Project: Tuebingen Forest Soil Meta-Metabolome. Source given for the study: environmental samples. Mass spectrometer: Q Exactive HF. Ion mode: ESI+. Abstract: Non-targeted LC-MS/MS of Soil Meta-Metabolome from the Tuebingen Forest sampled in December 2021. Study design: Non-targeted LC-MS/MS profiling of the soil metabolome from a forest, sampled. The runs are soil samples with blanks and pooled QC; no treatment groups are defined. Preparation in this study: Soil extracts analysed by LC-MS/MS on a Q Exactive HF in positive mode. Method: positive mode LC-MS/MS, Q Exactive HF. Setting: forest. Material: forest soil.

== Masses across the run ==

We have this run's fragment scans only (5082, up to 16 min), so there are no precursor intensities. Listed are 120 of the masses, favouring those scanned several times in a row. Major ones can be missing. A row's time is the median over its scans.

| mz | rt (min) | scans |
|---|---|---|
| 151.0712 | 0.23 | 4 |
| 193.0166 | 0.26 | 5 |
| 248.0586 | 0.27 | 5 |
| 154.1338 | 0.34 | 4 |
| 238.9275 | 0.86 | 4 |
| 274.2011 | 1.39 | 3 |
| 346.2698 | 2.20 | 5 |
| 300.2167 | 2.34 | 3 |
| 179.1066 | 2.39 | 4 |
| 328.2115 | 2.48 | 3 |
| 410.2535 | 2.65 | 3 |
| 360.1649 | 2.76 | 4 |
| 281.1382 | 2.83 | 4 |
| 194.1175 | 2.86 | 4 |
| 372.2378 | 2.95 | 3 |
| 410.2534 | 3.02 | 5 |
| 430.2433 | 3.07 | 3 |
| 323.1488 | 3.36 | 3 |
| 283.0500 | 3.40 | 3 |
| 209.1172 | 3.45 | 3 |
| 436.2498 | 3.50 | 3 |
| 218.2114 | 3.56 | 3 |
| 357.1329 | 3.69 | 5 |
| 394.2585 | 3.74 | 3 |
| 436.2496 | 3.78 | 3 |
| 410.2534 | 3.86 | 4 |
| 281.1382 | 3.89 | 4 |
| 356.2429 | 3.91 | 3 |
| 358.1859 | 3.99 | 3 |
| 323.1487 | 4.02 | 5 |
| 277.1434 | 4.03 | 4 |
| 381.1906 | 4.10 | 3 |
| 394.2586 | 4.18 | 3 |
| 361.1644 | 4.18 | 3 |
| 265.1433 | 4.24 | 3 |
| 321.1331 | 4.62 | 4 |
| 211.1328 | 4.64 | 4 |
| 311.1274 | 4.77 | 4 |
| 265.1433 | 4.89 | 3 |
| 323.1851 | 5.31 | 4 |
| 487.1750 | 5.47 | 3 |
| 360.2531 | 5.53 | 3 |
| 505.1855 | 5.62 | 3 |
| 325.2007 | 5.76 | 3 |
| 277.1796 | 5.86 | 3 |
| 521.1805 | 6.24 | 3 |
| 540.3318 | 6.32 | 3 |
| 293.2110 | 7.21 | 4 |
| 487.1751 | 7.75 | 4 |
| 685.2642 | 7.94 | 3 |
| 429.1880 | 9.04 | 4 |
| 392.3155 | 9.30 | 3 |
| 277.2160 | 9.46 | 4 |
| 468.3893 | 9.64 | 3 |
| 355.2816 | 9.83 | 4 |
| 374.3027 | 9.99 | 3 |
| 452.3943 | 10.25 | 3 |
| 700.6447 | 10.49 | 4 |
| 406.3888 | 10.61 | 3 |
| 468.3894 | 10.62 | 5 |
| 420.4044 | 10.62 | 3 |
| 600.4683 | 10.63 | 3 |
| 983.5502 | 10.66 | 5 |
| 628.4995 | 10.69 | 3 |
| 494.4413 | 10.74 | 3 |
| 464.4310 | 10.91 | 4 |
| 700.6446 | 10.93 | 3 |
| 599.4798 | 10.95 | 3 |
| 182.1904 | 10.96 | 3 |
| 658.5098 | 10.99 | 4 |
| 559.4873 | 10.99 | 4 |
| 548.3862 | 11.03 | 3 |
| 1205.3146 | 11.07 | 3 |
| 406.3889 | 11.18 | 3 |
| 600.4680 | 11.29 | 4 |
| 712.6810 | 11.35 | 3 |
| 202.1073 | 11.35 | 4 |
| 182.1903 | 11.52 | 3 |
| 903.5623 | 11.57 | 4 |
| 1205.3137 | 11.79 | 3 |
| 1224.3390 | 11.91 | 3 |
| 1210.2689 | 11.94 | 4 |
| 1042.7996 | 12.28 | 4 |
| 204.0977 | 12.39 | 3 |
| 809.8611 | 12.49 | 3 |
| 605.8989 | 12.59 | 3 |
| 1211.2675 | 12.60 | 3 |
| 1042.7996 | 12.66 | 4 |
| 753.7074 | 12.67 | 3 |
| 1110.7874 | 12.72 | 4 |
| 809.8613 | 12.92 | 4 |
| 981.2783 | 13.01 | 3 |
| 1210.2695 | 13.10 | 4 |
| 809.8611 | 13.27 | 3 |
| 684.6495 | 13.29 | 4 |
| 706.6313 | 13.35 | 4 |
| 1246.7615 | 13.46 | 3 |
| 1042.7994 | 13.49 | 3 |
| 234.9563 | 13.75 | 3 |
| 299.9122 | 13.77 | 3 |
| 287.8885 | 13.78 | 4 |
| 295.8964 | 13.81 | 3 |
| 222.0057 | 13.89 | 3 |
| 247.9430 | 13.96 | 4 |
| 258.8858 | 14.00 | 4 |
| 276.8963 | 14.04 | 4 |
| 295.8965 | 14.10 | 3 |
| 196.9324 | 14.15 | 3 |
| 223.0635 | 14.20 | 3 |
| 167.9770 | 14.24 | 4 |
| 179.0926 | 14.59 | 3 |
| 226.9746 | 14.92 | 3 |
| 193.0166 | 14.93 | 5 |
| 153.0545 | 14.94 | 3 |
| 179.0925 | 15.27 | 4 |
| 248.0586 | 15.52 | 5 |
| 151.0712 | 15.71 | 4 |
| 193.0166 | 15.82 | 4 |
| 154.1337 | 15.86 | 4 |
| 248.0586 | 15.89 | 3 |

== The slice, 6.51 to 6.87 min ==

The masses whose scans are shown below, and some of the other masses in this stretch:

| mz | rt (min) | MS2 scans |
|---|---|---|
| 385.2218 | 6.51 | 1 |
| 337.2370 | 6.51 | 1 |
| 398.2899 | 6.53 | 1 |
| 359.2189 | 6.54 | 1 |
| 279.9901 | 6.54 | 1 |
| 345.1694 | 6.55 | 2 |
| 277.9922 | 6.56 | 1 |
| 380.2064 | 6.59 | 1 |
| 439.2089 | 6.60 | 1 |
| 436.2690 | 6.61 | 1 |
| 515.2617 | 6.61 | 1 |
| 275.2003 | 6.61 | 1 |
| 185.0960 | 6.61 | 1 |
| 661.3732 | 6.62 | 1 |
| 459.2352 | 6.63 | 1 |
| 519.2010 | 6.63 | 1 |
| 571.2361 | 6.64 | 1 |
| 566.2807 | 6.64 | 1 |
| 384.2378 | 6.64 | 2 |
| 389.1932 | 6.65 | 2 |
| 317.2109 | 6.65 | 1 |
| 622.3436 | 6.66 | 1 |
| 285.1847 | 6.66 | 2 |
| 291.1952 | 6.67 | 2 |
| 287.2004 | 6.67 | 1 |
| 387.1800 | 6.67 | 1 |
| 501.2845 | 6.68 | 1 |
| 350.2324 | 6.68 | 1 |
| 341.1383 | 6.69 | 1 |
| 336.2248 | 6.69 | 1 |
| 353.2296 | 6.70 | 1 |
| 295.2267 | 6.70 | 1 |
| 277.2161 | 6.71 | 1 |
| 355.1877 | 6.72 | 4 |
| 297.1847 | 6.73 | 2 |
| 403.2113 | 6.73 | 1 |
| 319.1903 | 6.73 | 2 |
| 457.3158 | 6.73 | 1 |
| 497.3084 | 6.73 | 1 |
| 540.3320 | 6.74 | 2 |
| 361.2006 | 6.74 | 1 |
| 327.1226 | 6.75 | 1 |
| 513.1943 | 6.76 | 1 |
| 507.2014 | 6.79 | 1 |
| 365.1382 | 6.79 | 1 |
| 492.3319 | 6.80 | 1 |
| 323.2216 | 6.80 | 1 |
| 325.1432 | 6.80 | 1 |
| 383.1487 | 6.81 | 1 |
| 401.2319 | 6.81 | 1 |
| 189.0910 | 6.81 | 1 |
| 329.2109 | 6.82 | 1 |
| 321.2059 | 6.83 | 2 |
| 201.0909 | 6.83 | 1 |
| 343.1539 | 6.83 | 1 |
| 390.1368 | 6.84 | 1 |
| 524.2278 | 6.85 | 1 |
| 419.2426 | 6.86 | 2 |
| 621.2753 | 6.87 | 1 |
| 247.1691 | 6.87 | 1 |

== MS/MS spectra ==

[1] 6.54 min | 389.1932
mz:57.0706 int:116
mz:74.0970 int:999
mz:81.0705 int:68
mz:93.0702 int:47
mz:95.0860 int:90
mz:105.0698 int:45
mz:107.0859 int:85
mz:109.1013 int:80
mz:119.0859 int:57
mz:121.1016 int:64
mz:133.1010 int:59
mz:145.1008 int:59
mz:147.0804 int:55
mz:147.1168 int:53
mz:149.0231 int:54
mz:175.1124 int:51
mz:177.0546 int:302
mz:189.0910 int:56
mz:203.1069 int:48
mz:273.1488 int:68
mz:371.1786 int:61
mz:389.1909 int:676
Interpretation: Fragments with one fitting formula: 119.0859 C9H11+, 109.1013 C8H13+, 107.0859 C8H11+, 95.0860 C7H11+, 81.0705 C6H9+, 74.0970 C4H12N+.

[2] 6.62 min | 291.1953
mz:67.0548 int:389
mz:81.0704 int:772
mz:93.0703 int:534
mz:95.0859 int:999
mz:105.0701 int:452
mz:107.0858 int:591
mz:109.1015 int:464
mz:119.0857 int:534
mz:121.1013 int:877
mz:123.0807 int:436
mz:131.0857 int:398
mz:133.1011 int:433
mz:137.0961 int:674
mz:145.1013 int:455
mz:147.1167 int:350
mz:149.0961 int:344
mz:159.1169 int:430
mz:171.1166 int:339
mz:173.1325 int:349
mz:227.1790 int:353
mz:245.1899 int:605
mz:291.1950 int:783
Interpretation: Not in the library, but it fragments like 7-ethenyl-1,4a,7-trimethyl-6-oxo-2,3,4,8,8a,9,10,10a-octahydrophenanthrene-1-carboxylic acid (C=CC1(C)CC2CCC3C(C)(C(=O)O)CCCC3(C)C2=CC1=O) offset by -26.0157 = -C2H2. Ion C18H27O3+, neutral C18H26O3. Suggests C2H2 fewer. The scaffold is a hypothesis.
Peak assignments: 291.1950: precursor; 245.1899: C17H25O+ (CH2O2 lost); 227.1790: C17H23+ (CH2O2 + H2O lost); 173.1325: C13H17+ (C5H10O3 lost); 171.1166: C13H15+ (C5H12O3 lost); 137.0961: C9H13O+ (C9H14O2 lost); 123.0807: C8H11O+ (C10H16O2 lost); 119.0857: C9H11+ (C9H16O3 lost); 109.1015: C8H13+ (C10H14O3 lost); 107.0858: C8H11+ (C10H16O3 lost); 105.0701: C8H9+ (C10H18O3 lost); 95.0859: C7H11+ (C11H16O3 lost); 93.0703: C7H9+ (C11H18O3 lost); 81.0704: C6H9+; 67.0548: C5H7+

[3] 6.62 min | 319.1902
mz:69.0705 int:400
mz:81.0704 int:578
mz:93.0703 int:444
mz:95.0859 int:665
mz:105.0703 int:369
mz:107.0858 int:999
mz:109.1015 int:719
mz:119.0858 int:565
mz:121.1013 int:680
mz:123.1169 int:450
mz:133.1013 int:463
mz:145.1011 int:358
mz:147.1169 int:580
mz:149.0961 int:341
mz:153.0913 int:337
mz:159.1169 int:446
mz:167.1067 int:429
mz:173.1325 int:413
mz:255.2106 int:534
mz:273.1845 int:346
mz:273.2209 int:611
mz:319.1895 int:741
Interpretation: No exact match. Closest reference: 7-ethenyl-1,4a,7-trimethyl-6-oxo-2,3,4,8,8a,9,10,10a-octahydrophenanthrene-1-carboxylic acid, C=CC1(C)CC2CCC3C(C)(C(=O)O)CCCC3(C)C2=CC1=O ([M+H]+ 317.2111), shifted by +1.9793 (+O -CH2). Ion C19H27O4+, neutral C19H26O4. The formula is firmer than the structure.
Peak assignments: 319.1895: precursor; 273.1845: C18H25O2+ (CH2O2 lost); 173.1325: C13H17+ (C6H10O4 lost); 123.1169: C9H15+ (C10H12O4 lost); 119.0858: C9H11+; 109.1015: C8H13+; 107.0858: C8H11+; 105.0703: C8H9+; 95.0859: C7H11+; 93.0703: C7H9+; 81.0704: C6H9+; 69.0705: C5H9+

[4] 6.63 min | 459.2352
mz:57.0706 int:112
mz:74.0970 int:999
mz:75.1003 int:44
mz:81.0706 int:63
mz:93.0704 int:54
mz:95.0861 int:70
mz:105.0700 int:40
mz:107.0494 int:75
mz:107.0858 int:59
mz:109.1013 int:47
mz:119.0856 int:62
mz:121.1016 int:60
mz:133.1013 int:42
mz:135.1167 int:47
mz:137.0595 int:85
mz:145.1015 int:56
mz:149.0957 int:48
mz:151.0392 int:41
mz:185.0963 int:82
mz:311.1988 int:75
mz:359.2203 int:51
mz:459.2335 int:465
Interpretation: Ion formula probably C24H36NaO7+. Another ion of the same compound would help confirm this. Some main peaks are unassigned, so the spectrum may be mixed.

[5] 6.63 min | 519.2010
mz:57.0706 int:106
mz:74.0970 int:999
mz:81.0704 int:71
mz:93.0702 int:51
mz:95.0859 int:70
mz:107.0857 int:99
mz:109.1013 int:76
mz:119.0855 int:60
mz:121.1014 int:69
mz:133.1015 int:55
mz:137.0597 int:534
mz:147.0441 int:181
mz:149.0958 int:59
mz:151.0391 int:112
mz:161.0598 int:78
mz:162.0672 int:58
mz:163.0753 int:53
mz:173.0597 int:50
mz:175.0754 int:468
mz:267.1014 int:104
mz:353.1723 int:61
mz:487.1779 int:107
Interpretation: Ion formula probably C30H31O8+. Estimated probability 0.66.
Peak assignments: 267.1014: C17H15O3+; 175.0754: C11H11O2+; 173.0597: C11H9O2+; 163.0753: C10H11O2+; 161.0598: C10H9O2+; 151.0391: C8H7O3+; 147.0441: C9H7O2+; 137.0597: C8H9O2+; 119.0855: C9H11+; 109.1013: C8H13+; 107.0857: C8H11+; 95.0859: C7H11+; 93.0702: C7H9+; 81.0704: C6H9+; 57.0706: C4H9+

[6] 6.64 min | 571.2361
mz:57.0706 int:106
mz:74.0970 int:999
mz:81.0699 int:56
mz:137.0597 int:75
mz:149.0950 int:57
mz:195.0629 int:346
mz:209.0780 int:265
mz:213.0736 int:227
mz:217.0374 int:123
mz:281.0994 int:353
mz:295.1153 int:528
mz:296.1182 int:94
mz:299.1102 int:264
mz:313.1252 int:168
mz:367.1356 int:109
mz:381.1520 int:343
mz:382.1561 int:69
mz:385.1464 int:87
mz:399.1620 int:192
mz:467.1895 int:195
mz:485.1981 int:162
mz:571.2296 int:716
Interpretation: Fragments with one fitting formula: 81.0699 C6H9+, 74.0970 C4H12N+.

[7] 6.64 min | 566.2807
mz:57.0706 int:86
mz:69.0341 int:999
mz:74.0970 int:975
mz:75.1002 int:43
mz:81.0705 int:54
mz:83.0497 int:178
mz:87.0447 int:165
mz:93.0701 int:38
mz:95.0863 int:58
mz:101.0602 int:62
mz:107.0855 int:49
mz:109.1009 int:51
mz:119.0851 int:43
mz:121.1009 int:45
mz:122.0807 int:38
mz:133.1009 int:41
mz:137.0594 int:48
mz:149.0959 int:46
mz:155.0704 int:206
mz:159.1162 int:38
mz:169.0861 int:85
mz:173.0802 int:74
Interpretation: Ion formula C25H44NO13+; adduct and structure open. This scan alone may not settle the call. Estimated probability 0.97.
Peak assignments: 173.0802: C8H13O4+; 169.0861: C9H13O3+; 155.0704: C8H11O3+; 137.0594: C8H9O2+; 119.0851: C9H11+; 109.1009: C8H13+; 107.0855: C8H11+; 101.0602: C5H9O2+; 95.0863: C7H11+; 87.0447: C4H7O2+; 83.0497: C5H7O+; 81.0705: C6H9+; 69.0341: C4H5O+; 57.0706: C4H9+

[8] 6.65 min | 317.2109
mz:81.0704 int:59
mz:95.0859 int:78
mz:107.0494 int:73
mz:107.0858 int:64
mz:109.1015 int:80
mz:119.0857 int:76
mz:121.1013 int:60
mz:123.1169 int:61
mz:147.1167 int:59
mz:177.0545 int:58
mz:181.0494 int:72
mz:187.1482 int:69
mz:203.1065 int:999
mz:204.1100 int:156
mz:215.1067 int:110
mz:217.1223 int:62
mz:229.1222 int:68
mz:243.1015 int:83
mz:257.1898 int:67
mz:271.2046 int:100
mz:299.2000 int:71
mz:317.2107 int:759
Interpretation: Ion formula C20H29O3+; adduct and structure open. Estimated probability 1.00.
Peak assignments: 317.2107: precursor; 257.1898: C18H25O+ (C2H4O2 lost); 229.1222: C15H17O2+ (C5H12O lost); 217.1223: C14H17O2+ (C6H12O lost); 215.1067: C14H15O2+ (C6H14O lost); 203.1065: C13H15O2+ (C7H14O lost); 187.1482: C14H19+ (C6H10O3 lost); 177.0545: C10H9O3+ (C10H20 lost); 123.1169: C9H15+ (C11H14O3 lost); 119.0857: C9H11+ (C11H18O3 lost); 109.1015: C8H13+; 107.0858: C8H11+; 107.0494: C7H7O+; 95.0859: C7H11+; 81.0704: C6H9+

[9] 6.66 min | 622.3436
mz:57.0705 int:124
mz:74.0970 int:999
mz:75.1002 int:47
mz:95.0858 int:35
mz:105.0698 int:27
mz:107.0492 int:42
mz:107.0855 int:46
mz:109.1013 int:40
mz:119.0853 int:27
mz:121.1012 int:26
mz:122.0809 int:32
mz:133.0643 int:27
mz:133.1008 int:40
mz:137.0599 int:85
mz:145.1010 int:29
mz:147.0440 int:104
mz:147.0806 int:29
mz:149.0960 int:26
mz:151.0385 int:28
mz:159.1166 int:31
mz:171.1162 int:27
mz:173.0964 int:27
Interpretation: Fragments with one fitting formula: 137.0599 C8H9O2+, 74.0970 C4H12N+.

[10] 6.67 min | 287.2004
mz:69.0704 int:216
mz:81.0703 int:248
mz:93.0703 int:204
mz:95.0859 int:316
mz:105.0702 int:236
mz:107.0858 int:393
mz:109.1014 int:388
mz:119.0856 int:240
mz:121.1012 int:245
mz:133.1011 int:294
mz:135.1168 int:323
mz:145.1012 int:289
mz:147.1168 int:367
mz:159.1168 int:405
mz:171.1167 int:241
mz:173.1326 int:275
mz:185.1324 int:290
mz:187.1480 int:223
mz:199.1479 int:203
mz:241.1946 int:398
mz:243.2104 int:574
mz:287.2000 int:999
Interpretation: Ion formula C19H27O2+; adduct and structure open. Estimated probability 1.00.
Peak assignments: 287.2000: precursor; 243.2104: C18H27+ (CO2 lost); 241.1946: C18H25+ (CH2O2 lost); 199.1479: C15H19+ (C4H8O2 lost); 187.1480: C14H19+ (C5H8O2 lost); 185.1324: C14H17+ (C5H10O2 lost); 173.1326: C13H17+ (C6H10O2 lost); 171.1167: C13H15+ (C6H12O2 lost); 135.1168: C10H15+ (C9H12O2 lost); 119.0856: C9H11+ (C10H16O2 lost); 109.1014: C8H13+ (C11H14O2 lost); 107.0858: C8H11+ (C11H16O2 lost); 105.0702: C8H9+ (C11H18O2 lost); 95.0859: C7H11+ (C12H16O2 lost); 93.0703: C7H9+ (C12H18O2 lost); 81.0703: C6H9+; 69.0704: C5H9+

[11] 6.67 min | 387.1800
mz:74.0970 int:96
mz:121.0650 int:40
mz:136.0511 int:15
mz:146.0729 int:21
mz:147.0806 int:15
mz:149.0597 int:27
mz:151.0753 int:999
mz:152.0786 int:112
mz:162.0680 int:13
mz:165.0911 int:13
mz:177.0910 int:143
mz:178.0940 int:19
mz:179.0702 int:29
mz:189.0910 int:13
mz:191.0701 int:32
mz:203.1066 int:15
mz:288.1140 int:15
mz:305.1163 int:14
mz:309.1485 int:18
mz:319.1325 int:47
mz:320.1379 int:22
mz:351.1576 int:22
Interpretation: Tentatively Arctigenin methyl ether, COc1ccc(CC2COC(=O)C2Cc2ccc(OC)c(OC)c2)cc1OC (C22H26O6, [M+H]+). Estimated probability 0.52.
Peak assignments: 319.1325: C21H19O3+; 177.0910: C11H13O2+; 151.0753: C9H11O2+; 121.0650: C8H9O+
Candidates for C22H26O6 [M+H]+, with the chance of each: Arctigenin methyl ether, COc1ccc(CC2COC(=O)C2Cc2ccc(OC)c(OC)c2)cc1OC, p=52%; other, p=48%

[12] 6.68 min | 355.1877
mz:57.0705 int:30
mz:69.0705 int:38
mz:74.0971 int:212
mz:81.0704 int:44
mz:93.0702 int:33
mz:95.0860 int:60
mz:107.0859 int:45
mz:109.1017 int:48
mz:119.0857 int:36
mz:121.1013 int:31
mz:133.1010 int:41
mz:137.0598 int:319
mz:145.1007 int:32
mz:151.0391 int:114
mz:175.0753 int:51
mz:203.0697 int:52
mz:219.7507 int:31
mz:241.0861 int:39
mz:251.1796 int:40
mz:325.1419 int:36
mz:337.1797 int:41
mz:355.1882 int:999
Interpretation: Likely formula C20H28O4 ([M+Na]+, ion C20H28NaO4+). Estimated probability 0.95.
Peak assignments: 355.1882: precursor; 325.1419: C18H22NaO4+ (C2H6 lost); 251.1796: C19H23+; 203.0697: C12H11O3+ (C8H17NaO lost); 175.0753: C11H11O2+ (C9H17NaO2 lost); 151.0391: C8H7O3+; 137.0598: C8H9O2+; 119.0857: C9H11+; 109.1017: C8H13+; 107.0859: C8H11+; 95.0860: C7H11+; 93.0702: C7H9+; 81.0704: C6H9+; 69.0705: C5H9+; 57.0705: C4H9+

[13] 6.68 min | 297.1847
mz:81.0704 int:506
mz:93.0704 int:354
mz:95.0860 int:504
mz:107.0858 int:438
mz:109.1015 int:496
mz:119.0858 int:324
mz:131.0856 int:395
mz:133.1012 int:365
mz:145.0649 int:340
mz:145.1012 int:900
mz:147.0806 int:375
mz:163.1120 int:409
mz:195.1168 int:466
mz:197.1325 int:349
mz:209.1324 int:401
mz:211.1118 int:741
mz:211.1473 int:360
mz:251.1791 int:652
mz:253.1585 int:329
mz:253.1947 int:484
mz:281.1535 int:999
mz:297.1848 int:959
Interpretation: Ion formula C20H25O2+; adduct and structure open. Estimated probability 1.00.
Peak assignments: 297.1848: precursor; 281.1535: C19H21O2+ (CH4 lost); 253.1947: C19H25+ (CO2 lost); 253.1585: C18H21O+ (C2H4O lost); 251.1791: C19H23+ (CH2O2 lost); 211.1118: C15H15O+ (C5H10O lost); 209.1324: C16H17+ (C4H8O2 lost); 197.1325: C15H17+ (C5H8O2 lost); 195.1168: C15H15+ (C5H10O2 lost); 163.1120: C11H15O+ (C9H10O lost); 145.0649: C10H9O+ (C10H16O lost); 119.0858: C9H11+ (C11H14O2 lost); 109.1015: C8H13+ (C12H12O2 lost); 107.0858: C8H11+ (C12H14O2 lost); 95.0860: C7H11+; 93.0704: C7H9+; 81.0704: C6H9+

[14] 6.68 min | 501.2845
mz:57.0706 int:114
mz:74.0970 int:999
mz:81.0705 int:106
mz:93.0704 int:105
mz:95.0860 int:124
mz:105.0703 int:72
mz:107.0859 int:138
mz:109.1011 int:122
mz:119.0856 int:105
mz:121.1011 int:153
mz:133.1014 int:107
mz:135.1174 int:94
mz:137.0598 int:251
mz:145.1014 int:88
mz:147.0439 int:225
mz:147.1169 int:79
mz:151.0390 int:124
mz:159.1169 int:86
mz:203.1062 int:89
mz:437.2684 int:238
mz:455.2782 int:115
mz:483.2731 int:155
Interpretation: Ion formula C29H41O7+; adduct and structure open. Estimated probability 0.90.
Peak assignments: 437.2684: C28H37O4+ (CH2O2 + H2O lost); 203.1062: C13H15O2+; 151.0390: C8H7O3+; 147.0439: C9H7O2+; 137.0598: C8H9O2+; 135.1174: C10H15+; 119.0856: C9H11+; 109.1011: C8H13+; 107.0859: C8H11+; 105.0703: C8H9+; 95.0860: C7H11+; 93.0704: C7H9+; 81.0705: C6H9+; 57.0706: C4H9+

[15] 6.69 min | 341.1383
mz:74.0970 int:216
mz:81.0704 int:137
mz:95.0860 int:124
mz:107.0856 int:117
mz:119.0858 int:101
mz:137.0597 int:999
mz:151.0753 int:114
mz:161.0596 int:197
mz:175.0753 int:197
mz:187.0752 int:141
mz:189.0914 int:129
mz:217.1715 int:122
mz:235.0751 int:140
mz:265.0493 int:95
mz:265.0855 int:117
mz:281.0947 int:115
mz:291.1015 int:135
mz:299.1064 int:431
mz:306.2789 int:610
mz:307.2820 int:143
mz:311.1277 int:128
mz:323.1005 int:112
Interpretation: Ion formula C20H21O5+; adduct and structure open. Estimated probability 0.98.
Peak assignments: 311.1277: C19H19O4+ (CH2O lost); 291.1015: C19H15O3+; 265.0855: C17H13O3+ (C3H8O2 lost); 235.0751: C16H11O2+ (C4H10O3 lost); 189.0914: C12H13O2+ (C8H8O3 lost); 187.0752: C12H11O2+ (C8H10O3 lost); 175.0753: C11H11O2+ (C9H10O3 lost); 161.0596: C10H9O2+ (C10H12O3 lost); 151.0753: C9H11O2+ (C11H10O3 lost); 137.0597: C8H9O2+; 119.0858: C9H11+; 107.0856: C8H11+; 95.0860: C7H11+; 81.0704: C6H9+

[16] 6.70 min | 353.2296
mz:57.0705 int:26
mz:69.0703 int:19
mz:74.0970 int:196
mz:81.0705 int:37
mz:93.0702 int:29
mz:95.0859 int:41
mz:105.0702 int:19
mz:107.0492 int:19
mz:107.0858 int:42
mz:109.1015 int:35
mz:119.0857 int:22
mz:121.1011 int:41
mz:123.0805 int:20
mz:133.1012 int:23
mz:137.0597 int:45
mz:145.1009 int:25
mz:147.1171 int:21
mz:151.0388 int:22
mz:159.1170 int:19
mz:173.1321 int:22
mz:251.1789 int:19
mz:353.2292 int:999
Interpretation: Ion formula probably C18H34NaO5+. Another ion of the same compound would help confirm this. Estimated probability 0.74.
Peak assignments: 353.2292: precursor; 173.1321: C13H17+; 137.0597: C8H9O2+; 123.0805: C8H11O+; 119.0857: C9H11+; 109.1015: C8H13+; 107.0858: C8H11+; 107.0492: C7H7O+; 105.0702: C8H9+; 95.0859: C7H11+; 93.0702: C7H9+; 81.0705: C6H9+; 69.0703: C5H9+; 57.0705: C4H9+

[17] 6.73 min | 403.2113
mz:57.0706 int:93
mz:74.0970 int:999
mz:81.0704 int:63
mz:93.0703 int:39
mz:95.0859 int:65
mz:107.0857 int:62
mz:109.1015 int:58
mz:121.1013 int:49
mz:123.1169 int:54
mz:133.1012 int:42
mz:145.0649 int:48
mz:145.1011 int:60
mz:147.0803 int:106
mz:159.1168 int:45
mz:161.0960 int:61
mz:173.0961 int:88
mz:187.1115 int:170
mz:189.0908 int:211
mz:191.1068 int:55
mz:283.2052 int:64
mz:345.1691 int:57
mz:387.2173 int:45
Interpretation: Ion formula probably C23H31O6+. This scan alone may not settle the call. Some main peaks are unassigned, so the spectrum may be mixed.

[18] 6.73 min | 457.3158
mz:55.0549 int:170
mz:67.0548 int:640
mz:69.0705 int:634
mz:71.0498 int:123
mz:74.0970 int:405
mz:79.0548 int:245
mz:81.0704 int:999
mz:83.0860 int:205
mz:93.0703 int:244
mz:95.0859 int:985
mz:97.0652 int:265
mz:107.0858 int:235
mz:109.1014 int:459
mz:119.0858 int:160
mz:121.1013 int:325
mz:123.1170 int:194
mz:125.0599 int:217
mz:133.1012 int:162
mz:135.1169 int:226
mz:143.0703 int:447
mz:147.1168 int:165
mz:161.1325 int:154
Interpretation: Fragments with one fitting formula: 161.1325 C12H17+, 143.0703 C7H11O3+, 135.1169 C10H15+, 125.0599 C7H9O2+, 123.1170 C9H15+, 119.0858 C9H11+, 109.1014 C8H13+, 107.0858 C8H11+, 97.0652 C6H9O+, 95.0859 C7H11+, 93.0703 C7H9+, 83.0860 C6H11+, 81.0704 C6H9+, 79.0548 C6H7+, 74.0970 C4H12N+.

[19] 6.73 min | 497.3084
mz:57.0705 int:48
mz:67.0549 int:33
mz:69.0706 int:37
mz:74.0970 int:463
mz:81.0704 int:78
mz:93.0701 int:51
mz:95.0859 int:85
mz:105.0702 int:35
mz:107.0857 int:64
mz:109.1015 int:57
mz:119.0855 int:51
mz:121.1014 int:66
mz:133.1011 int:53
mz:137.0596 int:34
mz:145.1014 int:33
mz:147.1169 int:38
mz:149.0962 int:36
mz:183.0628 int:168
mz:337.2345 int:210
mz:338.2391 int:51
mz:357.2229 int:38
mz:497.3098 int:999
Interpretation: Fragments with one fitting formula: 119.0855 C9H11+, 109.1015 C8H13+, 107.0857 C8H11+, 105.0702 C8H9+, 95.0859 C7H11+, 93.0701 C7H9+, 81.0704 C6H9+, 74.0970 C4H12N+.

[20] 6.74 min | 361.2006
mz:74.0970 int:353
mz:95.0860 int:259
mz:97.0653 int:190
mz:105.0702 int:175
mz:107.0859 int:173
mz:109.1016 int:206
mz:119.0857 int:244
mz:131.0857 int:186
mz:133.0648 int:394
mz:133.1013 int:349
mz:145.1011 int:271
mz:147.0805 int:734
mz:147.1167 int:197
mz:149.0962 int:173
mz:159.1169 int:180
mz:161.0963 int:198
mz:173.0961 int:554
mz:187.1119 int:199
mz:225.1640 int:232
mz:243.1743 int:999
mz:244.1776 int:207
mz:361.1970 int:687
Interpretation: Fragments with one fitting formula: 119.0857 C9H11+, 109.1016 C8H13+, 107.0859 C8H11+, 105.0702 C8H9+, 97.0653 C6H9O+, 95.0860 C7H11+, 74.0970 C4H12N+.

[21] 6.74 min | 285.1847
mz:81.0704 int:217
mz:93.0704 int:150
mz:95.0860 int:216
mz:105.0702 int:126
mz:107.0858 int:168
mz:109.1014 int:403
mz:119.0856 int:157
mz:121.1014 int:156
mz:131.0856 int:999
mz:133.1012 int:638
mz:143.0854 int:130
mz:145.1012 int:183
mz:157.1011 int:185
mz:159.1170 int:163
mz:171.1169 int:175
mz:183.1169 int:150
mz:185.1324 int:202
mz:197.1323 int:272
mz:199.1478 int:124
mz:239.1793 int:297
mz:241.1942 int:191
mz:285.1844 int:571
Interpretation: Ion formula C19H25O2+; adduct and structure open. Estimated probability 1.00.
Peak assignments: 285.1844: precursor; 239.1793: C18H23+ (CH2O2 lost); 199.1478: C15H19+ (C4H6O2 lost); 197.1323: C15H17+ (C4H8O2 lost); 185.1324: C14H17+ (C5H8O2 lost); 183.1169: C14H15+ (C5H10O2 lost); 171.1169: C13H15+ (C6H10O2 lost); 157.1011: C12H13+ (C7H12O2 lost); 143.0854: C11H11+ (C8H14O2 lost); 119.0856: C9H11+ (C10H14O2 lost); 109.1014: C8H13+ (C11H12O2 lost); 107.0858: C8H11+ (C11H14O2 lost); 105.0702: C8H9+ (C11H16O2 lost); 95.0860: C7H11+ (C12H14O2 lost); 93.0704: C7H9+ (C12H16O2 lost); 81.0704: C6H9+

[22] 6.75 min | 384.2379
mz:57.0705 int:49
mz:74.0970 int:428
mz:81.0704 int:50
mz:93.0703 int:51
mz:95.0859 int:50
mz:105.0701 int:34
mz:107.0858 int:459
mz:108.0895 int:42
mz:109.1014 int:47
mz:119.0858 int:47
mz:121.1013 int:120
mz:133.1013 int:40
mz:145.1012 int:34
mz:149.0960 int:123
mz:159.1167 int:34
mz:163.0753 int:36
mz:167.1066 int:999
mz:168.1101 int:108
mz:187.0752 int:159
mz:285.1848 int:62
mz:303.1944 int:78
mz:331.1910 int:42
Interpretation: Ion formula C20H34NO6+; adduct and structure open. Estimated probability 0.99.
Peak assignments: 331.1910: C20H27O4+ (2 H2O + NH3 lost); 285.1848: C19H25O2+; 187.0752: C12H11O2+; 167.1066: C10H15O2+; 119.0858: C9H11+; 109.1014: C8H13+; 107.0858: C8H11+; 95.0859: C7H11+; 93.0703: C7H9+; 81.0704: C6H9+; 57.0705: C4H9+

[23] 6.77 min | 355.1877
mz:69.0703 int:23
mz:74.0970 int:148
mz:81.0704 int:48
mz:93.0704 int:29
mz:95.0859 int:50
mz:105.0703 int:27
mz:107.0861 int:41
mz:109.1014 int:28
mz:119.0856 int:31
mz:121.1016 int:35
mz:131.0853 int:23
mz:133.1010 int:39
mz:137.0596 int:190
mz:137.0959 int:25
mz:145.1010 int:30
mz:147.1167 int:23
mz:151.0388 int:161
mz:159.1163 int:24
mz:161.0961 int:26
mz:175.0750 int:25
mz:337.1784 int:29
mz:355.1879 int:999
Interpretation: Likely formula C20H28O4 ([M+Na]+, ion C20H28NaO4+). Estimated probability 0.95.
Peak assignments: 355.1879: precursor; 337.1784: C20H26NaO3+ (H2O lost); 175.0750: C11H11O2+ (C9H17NaO2 lost); 161.0961: C11H13O+ (C9H15NaO3 lost); 151.0388: C8H7O3+; 137.0959: C9H13O+; 137.0596: C8H9O2+; 119.0856: C9H11+; 109.1014: C8H13+; 107.0861: C8H11+; 105.0703: C8H9+; 95.0859: C7H11+; 93.0704: C7H9+; 81.0704: C6H9+; 69.0703: C5H9+

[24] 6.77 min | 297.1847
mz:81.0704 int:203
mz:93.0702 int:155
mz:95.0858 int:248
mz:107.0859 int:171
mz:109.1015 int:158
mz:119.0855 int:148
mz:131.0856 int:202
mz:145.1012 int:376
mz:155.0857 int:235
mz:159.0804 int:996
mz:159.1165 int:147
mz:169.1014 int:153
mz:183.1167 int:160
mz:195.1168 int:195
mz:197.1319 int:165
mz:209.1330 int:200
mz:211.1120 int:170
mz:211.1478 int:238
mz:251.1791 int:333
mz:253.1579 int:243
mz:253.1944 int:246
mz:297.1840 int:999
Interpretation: Ion formula C20H25O2+; adduct and structure open. Estimated probability 1.00.
Peak assignments: 297.1840: precursor; 251.1791: C19H23+ (CH2O2 lost); 211.1478: C16H19+ (C4H6O2 lost); 211.1120: C15H15O+ (C5H10O lost); 209.1330: C16H17+ (C4H8O2 lost); 197.1319: C15H17+ (C5H8O2 lost); 195.1168: C15H15+ (C5H10O2 lost); 183.1167: C14H15+ (C6H10O2 lost); 169.1014: C13H13+ (C7H12O2 lost); 159.0804: C11H11O+ (C9H14O lost); 155.0857: C12H11+ (C8H14O2 lost); 119.0855: C9H11+ (C11H14O2 lost); 109.1015: C8H13+ (C12H12O2 lost); 107.0859: C8H11+ (C12H14O2 lost); 95.0858: C7H11+; 93.0702: C7H9+; 81.0704: C6H9+

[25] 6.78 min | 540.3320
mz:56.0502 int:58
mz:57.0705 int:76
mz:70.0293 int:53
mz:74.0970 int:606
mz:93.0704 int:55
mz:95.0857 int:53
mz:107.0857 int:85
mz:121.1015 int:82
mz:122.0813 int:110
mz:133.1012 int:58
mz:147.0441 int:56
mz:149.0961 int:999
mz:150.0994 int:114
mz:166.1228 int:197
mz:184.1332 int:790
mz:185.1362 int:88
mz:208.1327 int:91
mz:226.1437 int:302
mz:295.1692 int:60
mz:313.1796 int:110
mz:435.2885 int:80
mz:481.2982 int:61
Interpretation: Candidate ion formulas, none certain: C32H46NO6+ 0.79. If C32H46NO6+: fragments: 313.1796 C20H25O3+, 295.1692 C20H23O2+, 226.1437 C12H20NO3+, 208.1327 C12H18NO2+, 184.1332 C10H18NO2+, 166.1228 C10H16NO+, 147.0441 C9H7O2+, 122.0813 C4H12NO3+, 107.0857 C8H11+, 95.0857 C7H11+, 93.0704 C7H9+, 74.0970 C4H12N+, 70.0293 C3H4NO+, 57.0705 C4H9+, 56.0502 C3H6N+.

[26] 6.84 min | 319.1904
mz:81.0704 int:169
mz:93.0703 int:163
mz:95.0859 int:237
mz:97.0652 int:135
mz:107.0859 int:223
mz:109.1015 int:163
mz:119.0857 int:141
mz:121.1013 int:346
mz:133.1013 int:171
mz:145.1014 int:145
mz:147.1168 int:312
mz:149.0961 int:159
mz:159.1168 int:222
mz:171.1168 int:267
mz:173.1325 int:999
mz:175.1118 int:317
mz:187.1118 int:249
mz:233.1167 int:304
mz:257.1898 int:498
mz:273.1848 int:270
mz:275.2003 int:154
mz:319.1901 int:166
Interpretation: Likely formula C19H26O4 ([M+H]+, ion C19H27O4+). Estimated probability 0.71.
Peak assignments: 319.1901: precursor; 275.2003: C18H27O2+ (CO2 lost); 273.1848: C18H25O2+ (CH2O2 lost); 257.1898: C18H25O+ (CH2O3 lost); 233.1167: C14H17O3+ (C5H10O lost); 187.1118: C13H15O+ (C6H12O3 lost); 175.1118: C12H15O+ (C7H12O3 lost); 173.1325: C13H17+ (C6H10O4 lost); 171.1168: C13H15+ (C6H12O4 lost); 119.0857: C9H11+; 109.1015: C8H13+; 107.0859: C8H11+; 97.0652: C6H9O+; 95.0859: C7H11+; 93.0703: C7H9+; 81.0704: C6H9+

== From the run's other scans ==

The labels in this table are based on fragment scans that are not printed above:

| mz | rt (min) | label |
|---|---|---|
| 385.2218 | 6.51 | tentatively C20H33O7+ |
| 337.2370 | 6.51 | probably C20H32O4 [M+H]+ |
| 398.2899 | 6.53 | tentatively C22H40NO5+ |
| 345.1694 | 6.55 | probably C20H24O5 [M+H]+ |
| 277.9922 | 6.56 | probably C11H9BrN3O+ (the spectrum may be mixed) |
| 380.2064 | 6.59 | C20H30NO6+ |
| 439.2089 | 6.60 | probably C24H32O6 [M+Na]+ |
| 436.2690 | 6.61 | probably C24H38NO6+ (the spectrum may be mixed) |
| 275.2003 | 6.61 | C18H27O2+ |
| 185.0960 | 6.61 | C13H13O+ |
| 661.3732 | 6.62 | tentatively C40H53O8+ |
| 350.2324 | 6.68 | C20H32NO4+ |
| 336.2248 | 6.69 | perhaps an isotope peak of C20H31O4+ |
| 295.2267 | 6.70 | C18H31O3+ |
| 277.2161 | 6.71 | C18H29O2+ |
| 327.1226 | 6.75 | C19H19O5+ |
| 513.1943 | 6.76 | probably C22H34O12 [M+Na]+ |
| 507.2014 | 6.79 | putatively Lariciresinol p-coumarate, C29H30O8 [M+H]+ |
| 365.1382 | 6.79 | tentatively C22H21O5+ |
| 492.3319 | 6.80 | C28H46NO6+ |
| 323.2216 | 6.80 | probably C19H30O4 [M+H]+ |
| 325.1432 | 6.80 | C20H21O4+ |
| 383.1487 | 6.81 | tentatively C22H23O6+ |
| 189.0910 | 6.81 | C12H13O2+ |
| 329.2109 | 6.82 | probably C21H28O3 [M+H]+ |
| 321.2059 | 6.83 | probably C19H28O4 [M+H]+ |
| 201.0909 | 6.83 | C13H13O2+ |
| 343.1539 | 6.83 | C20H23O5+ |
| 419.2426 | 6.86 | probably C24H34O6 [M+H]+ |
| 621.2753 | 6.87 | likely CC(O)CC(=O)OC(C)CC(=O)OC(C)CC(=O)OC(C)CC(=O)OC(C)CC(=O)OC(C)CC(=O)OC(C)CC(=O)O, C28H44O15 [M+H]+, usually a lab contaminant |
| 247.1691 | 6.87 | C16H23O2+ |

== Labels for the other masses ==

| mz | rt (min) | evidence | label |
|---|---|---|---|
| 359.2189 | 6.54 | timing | probably [M+Na]+ of the molecule that gives 337.2370 (C20H32O4) |
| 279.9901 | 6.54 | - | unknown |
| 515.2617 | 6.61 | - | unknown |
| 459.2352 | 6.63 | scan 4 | tentatively C24H36NaO7+ (the spectrum may be mixed) |
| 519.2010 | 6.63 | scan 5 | tentatively C30H31O8+ |
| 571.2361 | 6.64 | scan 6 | unknown |
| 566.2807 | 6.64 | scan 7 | probably C25H44NO13+ |
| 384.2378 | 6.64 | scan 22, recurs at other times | C20H34NO6+ (perhaps background, or a peak's tail) |
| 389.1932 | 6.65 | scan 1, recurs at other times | unknown (perhaps background, or a peak's tail) |
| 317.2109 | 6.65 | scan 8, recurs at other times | C20H29O3+ (perhaps background, or a peak's tail) |
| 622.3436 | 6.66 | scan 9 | unknown |
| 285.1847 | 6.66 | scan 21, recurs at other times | C19H25O2+ (perhaps background, or a peak's tail) |
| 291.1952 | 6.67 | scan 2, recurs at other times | C18H27O3+ (perhaps background, or a peak's tail) |
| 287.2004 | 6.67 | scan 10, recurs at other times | C19H27O2+ (perhaps background, or a peak's tail) |
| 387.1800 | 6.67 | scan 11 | tentatively Arctigenin methyl ether, C22H26O6 [M+H]+ |
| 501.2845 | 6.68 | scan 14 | C29H41O7+ |
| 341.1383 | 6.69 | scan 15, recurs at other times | C20H21O5+ (perhaps background, or a peak's tail) |
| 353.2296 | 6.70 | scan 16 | tentatively C18H34NaO5+ |
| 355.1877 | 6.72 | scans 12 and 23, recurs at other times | probably C20H28O4 [M+Na]+ (perhaps background, or a peak's tail) |
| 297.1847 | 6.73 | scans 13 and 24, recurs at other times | C20H25O2+ (perhaps background, or a peak's tail) |
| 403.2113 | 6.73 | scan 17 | tentatively C23H31O6+ (the spectrum may be mixed) |
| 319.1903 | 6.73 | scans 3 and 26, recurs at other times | probably C19H26O4 [M+H]+ (perhaps background, or a peak's tail) |
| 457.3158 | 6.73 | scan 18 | unknown |
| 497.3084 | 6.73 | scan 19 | unknown |
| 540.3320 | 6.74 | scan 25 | unknown |
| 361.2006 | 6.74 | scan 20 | unknown |
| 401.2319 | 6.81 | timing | probably [M+H-H2O]+ of the molecule that gives 419.2426 (C24H34O6) |
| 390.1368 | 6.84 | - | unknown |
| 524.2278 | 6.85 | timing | probably [M+NH4]+ of the molecule that gives 507.2014 (putatively Lariciresinol p-coumarate) |

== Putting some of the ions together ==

- At 6.51 min, 2 masses probably come from one molecule, C20H32O4: 337.2370 [M+H]+ and 359.2189 [M+Na]+.
- At 6.79 min, 2 masses probably come from one molecule, putatively Lariciresinol p-coumarate (C29H30O8): 507.2014 [M+H]+ and 524.2278 [M+NH4]+.
- At 6.86 min, 2 masses probably come from one molecule, C24H34O6: 419.2426 [M+H]+ and 401.2319 [M+H-H2O]+.